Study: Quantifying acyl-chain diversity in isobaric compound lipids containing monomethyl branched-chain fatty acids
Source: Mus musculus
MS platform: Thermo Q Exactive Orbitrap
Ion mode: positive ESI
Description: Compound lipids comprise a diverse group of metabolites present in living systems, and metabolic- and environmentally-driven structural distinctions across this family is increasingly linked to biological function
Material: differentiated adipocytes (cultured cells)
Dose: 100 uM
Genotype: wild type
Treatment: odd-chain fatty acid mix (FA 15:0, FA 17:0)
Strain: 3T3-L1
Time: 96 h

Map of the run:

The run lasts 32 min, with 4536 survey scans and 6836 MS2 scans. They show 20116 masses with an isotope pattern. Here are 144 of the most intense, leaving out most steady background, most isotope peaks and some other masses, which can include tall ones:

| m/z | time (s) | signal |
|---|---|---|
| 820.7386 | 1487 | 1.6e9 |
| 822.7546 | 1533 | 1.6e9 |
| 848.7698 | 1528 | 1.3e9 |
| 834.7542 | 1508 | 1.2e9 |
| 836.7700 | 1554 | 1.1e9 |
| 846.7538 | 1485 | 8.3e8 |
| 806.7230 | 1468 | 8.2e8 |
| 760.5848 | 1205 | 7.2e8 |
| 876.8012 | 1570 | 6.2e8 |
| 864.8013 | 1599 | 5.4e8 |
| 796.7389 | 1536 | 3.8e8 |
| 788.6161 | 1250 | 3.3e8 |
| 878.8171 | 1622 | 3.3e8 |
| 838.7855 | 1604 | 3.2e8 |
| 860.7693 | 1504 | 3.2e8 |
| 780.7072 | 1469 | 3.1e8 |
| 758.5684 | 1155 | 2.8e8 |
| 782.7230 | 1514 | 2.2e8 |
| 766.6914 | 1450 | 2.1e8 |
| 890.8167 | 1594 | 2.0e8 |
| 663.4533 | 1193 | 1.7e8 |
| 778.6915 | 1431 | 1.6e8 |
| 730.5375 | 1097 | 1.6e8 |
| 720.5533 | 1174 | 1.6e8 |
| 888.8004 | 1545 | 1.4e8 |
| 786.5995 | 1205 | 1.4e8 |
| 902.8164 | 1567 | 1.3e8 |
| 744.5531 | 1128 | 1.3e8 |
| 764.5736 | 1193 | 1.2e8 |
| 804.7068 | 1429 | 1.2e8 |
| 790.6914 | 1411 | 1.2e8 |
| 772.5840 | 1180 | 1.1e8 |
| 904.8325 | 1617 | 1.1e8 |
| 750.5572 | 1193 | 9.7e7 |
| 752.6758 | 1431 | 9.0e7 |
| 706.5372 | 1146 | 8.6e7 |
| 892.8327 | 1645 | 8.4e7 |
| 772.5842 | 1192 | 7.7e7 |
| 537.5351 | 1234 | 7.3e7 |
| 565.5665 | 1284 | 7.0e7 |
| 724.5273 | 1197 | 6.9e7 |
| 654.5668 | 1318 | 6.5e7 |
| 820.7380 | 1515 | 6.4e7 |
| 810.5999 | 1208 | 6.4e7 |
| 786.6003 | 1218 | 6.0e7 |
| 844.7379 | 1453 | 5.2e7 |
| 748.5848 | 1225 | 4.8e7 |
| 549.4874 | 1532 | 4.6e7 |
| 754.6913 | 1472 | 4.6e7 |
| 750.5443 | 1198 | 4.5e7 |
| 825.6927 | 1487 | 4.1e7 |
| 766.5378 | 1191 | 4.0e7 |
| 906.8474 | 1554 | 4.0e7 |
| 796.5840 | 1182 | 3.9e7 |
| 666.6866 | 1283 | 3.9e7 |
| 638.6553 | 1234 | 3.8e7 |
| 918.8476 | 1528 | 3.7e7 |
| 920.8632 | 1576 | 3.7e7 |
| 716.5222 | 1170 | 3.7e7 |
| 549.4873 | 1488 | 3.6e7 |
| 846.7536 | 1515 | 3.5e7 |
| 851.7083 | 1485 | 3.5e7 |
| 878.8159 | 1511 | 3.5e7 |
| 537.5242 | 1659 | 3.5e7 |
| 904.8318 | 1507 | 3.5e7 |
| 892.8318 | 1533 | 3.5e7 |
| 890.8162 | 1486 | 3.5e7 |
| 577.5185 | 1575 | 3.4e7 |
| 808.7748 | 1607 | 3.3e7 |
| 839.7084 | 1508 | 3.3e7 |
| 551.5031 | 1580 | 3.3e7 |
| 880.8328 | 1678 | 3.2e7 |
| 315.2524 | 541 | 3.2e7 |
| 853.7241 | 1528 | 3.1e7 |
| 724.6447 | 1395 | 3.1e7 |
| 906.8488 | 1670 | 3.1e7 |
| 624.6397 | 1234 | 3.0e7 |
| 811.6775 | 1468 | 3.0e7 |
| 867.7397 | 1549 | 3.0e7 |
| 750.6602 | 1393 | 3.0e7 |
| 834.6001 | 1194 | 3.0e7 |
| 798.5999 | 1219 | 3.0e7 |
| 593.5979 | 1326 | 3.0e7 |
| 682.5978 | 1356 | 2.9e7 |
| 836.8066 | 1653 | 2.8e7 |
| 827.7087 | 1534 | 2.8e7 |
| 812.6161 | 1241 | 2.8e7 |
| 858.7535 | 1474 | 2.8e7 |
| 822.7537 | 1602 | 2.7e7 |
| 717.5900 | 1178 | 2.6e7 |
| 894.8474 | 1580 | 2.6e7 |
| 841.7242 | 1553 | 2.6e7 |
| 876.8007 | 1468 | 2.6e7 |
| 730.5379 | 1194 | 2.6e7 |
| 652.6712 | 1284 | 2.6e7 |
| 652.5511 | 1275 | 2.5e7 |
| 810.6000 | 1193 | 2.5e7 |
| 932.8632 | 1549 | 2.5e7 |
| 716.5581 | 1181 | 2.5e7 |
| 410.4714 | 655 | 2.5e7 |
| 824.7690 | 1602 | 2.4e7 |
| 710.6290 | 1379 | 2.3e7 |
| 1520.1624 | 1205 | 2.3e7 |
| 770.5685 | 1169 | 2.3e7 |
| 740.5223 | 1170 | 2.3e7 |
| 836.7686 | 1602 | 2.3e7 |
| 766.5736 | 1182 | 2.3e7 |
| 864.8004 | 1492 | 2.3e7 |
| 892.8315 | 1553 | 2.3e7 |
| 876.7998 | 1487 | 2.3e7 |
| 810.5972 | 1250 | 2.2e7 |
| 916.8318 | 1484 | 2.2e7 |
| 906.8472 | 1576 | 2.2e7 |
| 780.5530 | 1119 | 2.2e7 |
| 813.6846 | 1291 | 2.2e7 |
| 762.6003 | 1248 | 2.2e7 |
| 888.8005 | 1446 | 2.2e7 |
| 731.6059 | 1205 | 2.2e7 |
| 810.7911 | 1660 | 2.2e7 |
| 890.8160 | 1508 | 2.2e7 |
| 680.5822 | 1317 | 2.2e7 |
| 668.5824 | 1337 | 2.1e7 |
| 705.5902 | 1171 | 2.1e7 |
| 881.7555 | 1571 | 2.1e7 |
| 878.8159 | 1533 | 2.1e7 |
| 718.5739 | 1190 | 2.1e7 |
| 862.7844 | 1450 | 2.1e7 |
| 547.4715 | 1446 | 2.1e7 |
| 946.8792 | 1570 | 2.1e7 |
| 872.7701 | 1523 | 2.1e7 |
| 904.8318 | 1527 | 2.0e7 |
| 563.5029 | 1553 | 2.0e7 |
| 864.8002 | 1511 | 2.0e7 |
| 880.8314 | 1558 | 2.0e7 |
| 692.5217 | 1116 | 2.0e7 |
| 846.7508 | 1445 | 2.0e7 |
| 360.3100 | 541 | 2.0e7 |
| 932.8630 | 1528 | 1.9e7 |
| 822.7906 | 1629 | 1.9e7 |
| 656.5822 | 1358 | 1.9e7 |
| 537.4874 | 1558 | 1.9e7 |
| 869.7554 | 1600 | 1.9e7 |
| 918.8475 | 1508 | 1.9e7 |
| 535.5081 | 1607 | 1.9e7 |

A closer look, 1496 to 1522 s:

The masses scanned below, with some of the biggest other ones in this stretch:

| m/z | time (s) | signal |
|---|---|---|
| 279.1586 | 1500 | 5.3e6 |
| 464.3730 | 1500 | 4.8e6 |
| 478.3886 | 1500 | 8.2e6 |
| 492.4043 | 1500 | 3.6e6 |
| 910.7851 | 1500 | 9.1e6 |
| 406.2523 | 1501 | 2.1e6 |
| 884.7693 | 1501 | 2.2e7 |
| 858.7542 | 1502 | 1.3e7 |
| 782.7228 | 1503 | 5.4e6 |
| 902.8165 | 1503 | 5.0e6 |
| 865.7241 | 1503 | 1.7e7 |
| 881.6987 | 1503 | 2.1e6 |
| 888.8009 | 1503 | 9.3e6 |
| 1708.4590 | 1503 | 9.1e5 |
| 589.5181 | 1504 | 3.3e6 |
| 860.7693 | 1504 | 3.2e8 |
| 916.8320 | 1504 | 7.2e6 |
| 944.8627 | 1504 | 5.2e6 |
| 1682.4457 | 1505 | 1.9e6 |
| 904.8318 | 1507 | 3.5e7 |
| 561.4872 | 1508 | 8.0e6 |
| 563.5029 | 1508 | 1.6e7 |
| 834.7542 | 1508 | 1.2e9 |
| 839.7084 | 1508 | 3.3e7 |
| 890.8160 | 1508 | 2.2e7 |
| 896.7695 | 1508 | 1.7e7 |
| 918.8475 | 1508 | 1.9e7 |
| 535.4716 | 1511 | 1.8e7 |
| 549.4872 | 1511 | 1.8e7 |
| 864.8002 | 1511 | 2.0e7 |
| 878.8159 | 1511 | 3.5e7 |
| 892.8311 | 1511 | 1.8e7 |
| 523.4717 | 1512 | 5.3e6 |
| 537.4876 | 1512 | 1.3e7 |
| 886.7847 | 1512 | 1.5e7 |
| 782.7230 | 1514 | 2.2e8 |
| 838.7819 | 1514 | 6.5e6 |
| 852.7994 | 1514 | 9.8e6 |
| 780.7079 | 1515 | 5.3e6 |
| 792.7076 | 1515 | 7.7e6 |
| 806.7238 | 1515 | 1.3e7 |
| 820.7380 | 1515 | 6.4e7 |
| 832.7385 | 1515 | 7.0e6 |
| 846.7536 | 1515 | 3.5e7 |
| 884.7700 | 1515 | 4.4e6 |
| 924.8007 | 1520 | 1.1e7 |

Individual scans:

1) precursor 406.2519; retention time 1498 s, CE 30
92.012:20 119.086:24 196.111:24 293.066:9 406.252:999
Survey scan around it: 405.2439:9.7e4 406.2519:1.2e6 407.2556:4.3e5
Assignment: Likely diAMS, CC(C)(c1ccccc1)c1ccc(Nc2ccc(C(C)(C)c3ccccc3)cc2)cc1 or a close isomer (C30H31N, [M+H]+). Class: Benzene and substituted derivatives.
Annotated peaks: 406.252: C30H32N+ precursor; 196.111: C14H14N+; 119.086: C9H11+
Candidates for C30H31N [M+H]+, with the chance of each: diAMS, CC(C)(c1ccccc1)c1ccc(Nc2ccc(C(C)(C)c3ccccc3)cc2)cc1 (49%); none of these (51%)

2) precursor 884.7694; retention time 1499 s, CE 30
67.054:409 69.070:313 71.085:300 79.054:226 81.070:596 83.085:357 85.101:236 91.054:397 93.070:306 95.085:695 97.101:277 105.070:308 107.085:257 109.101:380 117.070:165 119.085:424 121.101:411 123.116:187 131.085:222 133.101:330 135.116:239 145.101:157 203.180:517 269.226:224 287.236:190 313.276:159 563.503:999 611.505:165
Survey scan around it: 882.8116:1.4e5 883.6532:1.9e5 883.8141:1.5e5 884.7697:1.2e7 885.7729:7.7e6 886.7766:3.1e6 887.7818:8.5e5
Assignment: Tentative composition C56H102NO6+.
Annotated peaks: 563.503: C36H67O4+; 313.276: C22H35N+•; 287.236: C20H31O+; 269.226: C20H29+; 203.180: C15H23+; 145.101: C11H13+; 135.116: C10H15+; 133.101: C10H13+; 131.085: C10H11+; 123.116: C9H15+; 121.101: C9H13+; 119.085: C9H11+; 117.070: C9H9+; 109.101: C8H13+; 107.085: C8H11+; 105.070: C8H9+; 97.101: C7H13+; 95.085: C7H11+; 93.070: C7H9+; 91.054: C7H7+; 85.101: C6H13+; 83.085: C6H11+; 81.070: C6H9+; 79.054: C6H7+; 71.085: C5H11+; 69.070: C5H9+; 67.054: C5H7+

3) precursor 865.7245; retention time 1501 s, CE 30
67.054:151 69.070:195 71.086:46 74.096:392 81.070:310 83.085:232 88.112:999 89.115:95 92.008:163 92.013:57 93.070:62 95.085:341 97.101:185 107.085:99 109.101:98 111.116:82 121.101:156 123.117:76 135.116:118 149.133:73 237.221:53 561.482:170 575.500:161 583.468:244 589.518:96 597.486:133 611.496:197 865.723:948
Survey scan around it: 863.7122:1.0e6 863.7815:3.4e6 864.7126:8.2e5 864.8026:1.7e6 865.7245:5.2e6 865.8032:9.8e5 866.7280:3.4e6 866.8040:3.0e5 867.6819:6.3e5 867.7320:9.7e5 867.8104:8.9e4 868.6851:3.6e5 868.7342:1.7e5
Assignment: Tentative composition C54H98NaO6+. A better scan would help confirm this.
Annotated peaks: 865.723: C54H98NaO6+ precursor; 589.518: C38H69O4+; 583.468: C36H64NaO4+; 237.221: C16H29O+; 149.133: C11H17+; 135.116: C10H15+; 123.117: C9H15+; 121.101: C9H13+; 111.116: C8H15+; 109.101: C8H13+; 107.085: C8H11+; 97.101: C7H13+; 95.085: C7H11+; 93.070: C7H9+; 83.085: C6H11+; 81.070: C6H9+; 71.086: C5H11+; 69.070: C5H9+; 67.054: C5H7+

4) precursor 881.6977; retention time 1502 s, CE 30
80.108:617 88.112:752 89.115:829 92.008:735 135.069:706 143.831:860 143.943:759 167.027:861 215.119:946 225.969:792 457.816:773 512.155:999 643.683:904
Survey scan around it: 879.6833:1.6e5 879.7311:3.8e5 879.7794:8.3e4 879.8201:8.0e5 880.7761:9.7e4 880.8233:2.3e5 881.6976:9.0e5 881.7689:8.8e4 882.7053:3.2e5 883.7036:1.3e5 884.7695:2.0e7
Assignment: Elutes with scan 3, and the two masses fit one molecule, C54H98O6, as [M+Na]+ there and [M+K]+ here. That would make the ion C54H98KO6+.

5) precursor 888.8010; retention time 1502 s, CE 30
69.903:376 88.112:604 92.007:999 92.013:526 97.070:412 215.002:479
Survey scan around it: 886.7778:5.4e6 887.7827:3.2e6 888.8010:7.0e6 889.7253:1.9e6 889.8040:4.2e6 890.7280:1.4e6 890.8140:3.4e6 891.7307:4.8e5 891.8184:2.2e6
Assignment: Tentative composition C56H106NO6+. Some main peaks are unassigned, so the spectrum may be mixed.

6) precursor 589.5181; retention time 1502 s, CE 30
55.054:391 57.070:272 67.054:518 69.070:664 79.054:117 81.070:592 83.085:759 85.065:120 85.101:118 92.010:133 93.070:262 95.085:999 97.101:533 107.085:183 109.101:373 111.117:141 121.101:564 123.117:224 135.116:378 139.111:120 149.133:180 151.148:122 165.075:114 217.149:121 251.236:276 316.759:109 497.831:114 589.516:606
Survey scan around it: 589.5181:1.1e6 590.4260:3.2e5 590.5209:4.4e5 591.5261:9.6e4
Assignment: Ion formula C38H69O4+; adduct and structure open.
Annotated peaks: 589.516: C38H69O4+ precursor; 251.236: C17H31O+; 151.148: C11H19+; 149.133: C11H17+; 139.111: C9H15O+; 135.116: C10H15+; 123.117: C9H15+; 121.101: C9H13+; 111.117: C8H15+; 109.101: C8H13+; 107.085: C8H11+; 97.101: C7H13+; 95.085: C7H11+; 93.070: C7H9+; 85.101: C6H13+; 85.065: C5H9O+; 83.085: C6H11+; 81.070: C6H9+; 79.054: C6H7+; 69.070: C5H9+; 67.054: C5H7+; 57.070: C4H9+; 55.054: C4H7+

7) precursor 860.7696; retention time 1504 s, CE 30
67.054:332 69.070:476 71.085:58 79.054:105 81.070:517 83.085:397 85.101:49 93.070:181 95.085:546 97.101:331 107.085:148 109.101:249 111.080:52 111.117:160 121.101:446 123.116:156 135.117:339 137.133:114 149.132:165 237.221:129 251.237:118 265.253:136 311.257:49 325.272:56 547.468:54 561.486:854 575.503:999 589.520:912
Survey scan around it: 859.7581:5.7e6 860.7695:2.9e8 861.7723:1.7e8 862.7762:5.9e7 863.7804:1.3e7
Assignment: Elutes with scan 3, and together they fit one molecule, C54H98O6, as [M+Na]+ there and [M+NH4]+ here. [M+NH4]+ of TG 51:3, C54H98O6 (rule-based lipid annotation).
Annotated peaks: 575.503: C37H67O4+; 561.486: C36H65O4+; 325.272: C20H37O3+; 311.257: C19H35O3+; 265.253: C18H33O+; 251.237: C17H31O+; 237.221: C16H29O+; 149.132: C11H17+; 137.133: C10H17+; 135.117: C10H15+; 123.116: C9H15+; 121.101: C9H13+; 111.117: C8H15+; 111.080: C7H11O+; 109.101: C8H13+; 107.085: C8H11+; 97.101: C7H13+; 95.085: C7H11+; 93.070: C7H9+; 85.101: C6H13+; 83.085: C6H11+; 81.070: C6H9+; 79.054: C6H7+; 71.085: C5H11+; 69.070: C5H9+; 67.054: C5H7+

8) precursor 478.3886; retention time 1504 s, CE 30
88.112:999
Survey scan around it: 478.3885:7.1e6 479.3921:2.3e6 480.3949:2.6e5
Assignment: Tentative composition C29H52NO4+. A better scan would help confirm this.
Annotated peaks: 88.112: C5H14N+

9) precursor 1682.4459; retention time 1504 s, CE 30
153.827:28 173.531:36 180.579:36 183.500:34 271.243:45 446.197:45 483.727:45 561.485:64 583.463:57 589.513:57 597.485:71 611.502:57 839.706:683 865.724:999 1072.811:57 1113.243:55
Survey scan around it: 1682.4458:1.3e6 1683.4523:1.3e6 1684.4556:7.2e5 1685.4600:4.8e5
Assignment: Tentative composition C108H193O12+. Another ion of the same compound would help confirm this. Some main peaks are unassigned, so the spectrum may be mixed.

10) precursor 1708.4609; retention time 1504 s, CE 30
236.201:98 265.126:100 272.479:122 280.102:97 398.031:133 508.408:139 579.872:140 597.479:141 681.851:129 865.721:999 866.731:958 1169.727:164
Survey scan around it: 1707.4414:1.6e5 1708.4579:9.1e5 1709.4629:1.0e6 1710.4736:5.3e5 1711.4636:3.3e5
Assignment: Comes out with scan 7, and the two masses fit one molecule, C54H98O6, as [M+NH4]+ there and [2M+Na]+ here. That would make the ion C108H196NaO12+.

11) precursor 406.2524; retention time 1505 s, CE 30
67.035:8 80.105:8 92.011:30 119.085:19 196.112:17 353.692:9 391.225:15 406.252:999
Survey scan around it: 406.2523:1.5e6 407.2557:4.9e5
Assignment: Ion formula C30H32N+; adduct and structure open. A better scan would help confirm this.

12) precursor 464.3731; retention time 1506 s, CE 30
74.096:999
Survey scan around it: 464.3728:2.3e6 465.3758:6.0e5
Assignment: Tentative composition C28H50NO4+.
Annotated peaks: 74.096: C4H12N+

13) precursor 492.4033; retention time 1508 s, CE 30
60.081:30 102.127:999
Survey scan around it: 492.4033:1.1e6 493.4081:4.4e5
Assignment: Tentative composition C30H54NO4+.

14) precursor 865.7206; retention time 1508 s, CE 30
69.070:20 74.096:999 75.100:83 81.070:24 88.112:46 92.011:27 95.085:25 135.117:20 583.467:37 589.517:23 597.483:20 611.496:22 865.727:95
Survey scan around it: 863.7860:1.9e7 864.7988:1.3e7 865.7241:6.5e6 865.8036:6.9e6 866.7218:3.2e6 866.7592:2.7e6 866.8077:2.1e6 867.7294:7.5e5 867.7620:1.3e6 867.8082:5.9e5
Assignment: Comes out with scan 7, and the two masses fit one molecule, C54H98O6, as [M+NH4]+ there and [M+Na]+ here. That would make the ion C54H98NaO6+.

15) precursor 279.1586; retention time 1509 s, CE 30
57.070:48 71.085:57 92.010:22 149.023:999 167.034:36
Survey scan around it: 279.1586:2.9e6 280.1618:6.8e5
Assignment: [M+H]+ of C16H22O4; best candidate, uncertain: MEHP, CCCCC(CC)COC(=O)c1ccccc1C(=O)O. Class: Benzene and substituted derivatives.
Annotated peaks: 149.023: C8H5O3+; 71.085: C5H11+; 57.070: C4H9+
Candidates for C16H22O4 [M+H]+, with the chance of each: MEHP, CCCCC(CC)COC(=O)c1ccccc1C(=O)O (66%); Octyl hydrogen phthalate, CCCCCCCCOC(=O)c1ccccc1C(=O)O (4%); none of these (30%)

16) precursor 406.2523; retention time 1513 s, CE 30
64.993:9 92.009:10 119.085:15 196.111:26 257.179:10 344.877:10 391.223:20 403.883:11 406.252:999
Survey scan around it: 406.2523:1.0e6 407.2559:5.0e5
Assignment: Ion formula C30H32N+; adduct and structure open. A better scan would help confirm this.

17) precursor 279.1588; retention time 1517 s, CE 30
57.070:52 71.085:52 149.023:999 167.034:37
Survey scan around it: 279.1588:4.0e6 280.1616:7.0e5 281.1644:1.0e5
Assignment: [M+H]+ of C16H22O4; best candidate, uncertain: MEHP, CCCCC(CC)COC(=O)c1ccccc1C(=O)O. Class: Benzene and substituted derivatives.
Annotated peaks: 149.023: C8H5O3+; 71.085: C5H11+; 57.070: C4H9+
Candidates for C16H22O4 [M+H]+, with the chance of each: MEHP, CCCCC(CC)COC(=O)c1ccccc1C(=O)O (66%); Octyl hydrogen phthalate, CCCCCCCCOC(=O)c1ccccc1C(=O)O (4%); none of these (30%)

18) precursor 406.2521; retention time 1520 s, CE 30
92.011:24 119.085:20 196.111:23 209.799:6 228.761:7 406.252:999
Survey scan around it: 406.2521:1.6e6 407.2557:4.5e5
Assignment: Tentative composition C30H32N+. Class: Benzene and substituted derivatives.
Annotated peaks: 406.252: C30H32N+ precursor; 196.111: C14H14N+; 119.085: C9H11+

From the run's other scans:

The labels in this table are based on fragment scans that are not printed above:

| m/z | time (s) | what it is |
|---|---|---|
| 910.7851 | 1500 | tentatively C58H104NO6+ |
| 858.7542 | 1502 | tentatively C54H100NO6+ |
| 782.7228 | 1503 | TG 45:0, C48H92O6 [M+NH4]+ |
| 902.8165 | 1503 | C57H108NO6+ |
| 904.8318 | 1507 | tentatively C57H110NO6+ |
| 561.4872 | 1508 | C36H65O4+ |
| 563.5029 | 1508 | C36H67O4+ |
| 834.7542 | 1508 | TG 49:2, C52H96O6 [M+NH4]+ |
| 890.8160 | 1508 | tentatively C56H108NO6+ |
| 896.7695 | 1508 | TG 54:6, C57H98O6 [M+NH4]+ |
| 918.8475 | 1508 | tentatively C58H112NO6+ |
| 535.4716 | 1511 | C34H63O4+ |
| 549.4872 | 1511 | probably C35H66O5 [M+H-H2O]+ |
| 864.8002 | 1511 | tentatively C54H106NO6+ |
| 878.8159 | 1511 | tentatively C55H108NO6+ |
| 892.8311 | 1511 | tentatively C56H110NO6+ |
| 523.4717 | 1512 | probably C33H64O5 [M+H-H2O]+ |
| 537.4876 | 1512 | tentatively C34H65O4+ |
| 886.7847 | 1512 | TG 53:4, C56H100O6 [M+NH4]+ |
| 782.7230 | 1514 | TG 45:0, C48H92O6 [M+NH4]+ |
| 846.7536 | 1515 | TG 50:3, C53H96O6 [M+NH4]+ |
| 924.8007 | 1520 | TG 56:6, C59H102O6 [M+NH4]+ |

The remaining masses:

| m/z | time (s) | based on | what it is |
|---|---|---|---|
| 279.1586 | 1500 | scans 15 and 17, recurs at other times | tentatively MEHP, C16H22O4 [M+H]+, usually a lab contaminant (perhaps background, or a peak's tail) |
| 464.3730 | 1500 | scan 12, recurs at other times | tentatively C28H50NO4+ (perhaps background, or a peak's tail) |
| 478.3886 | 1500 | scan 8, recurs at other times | tentatively C29H52NO4+ (perhaps background, or a peak's tail) |
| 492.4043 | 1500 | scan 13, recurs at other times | tentatively C30H54NO4+ (perhaps background, or a peak's tail) |
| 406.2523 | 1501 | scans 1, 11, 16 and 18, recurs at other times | likely diAMS or an isomer, C30H31N [M+H]+, usually a lab contaminant (perhaps background, or a peak's tail) |
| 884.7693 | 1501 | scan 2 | tentatively C56H102NO6+ |
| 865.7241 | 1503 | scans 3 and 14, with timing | probably [M+Na]+ of the molecule that gives 860.7693 (TG 51:3) |
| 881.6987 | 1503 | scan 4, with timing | probably [M+K]+ of the molecule that gives 860.7693 (TG 51:3) |
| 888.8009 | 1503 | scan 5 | tentatively C56H106NO6+ (the spectrum may be mixed) |
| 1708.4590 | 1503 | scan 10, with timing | probably [2M+Na]+ of the molecule that gives 860.7693 (TG 51:3) |
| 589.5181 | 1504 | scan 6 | C38H69O4+ |
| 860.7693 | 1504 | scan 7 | TG 51:3, C54H98O6 [M+NH4]+ |
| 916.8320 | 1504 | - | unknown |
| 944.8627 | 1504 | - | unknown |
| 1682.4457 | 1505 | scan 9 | tentatively C108H193O12+ (the spectrum may be mixed) |
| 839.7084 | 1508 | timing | probably [M+Na]+ of the molecule that gives 834.7542 (TG 49:2) |
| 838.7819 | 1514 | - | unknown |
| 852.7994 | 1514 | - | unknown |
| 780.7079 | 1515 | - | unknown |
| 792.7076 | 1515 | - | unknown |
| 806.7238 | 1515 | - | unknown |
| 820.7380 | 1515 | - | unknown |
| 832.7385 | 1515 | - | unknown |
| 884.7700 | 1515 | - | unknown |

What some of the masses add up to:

- At 1504 s, 4 masses probably come from one molecule, TG 51:3 (C54H98O6): 860.7693 [M+NH4]+, 865.7241 [M+Na]+, 881.6987 [M+K]+ and 1708.4590 [2M+Na]+.
- At 1508 s, 2 masses probably come from one molecule, TG 49:2 (C52H96O6): 834.7542 [M+NH4]+ and 839.7084 [M+Na]+.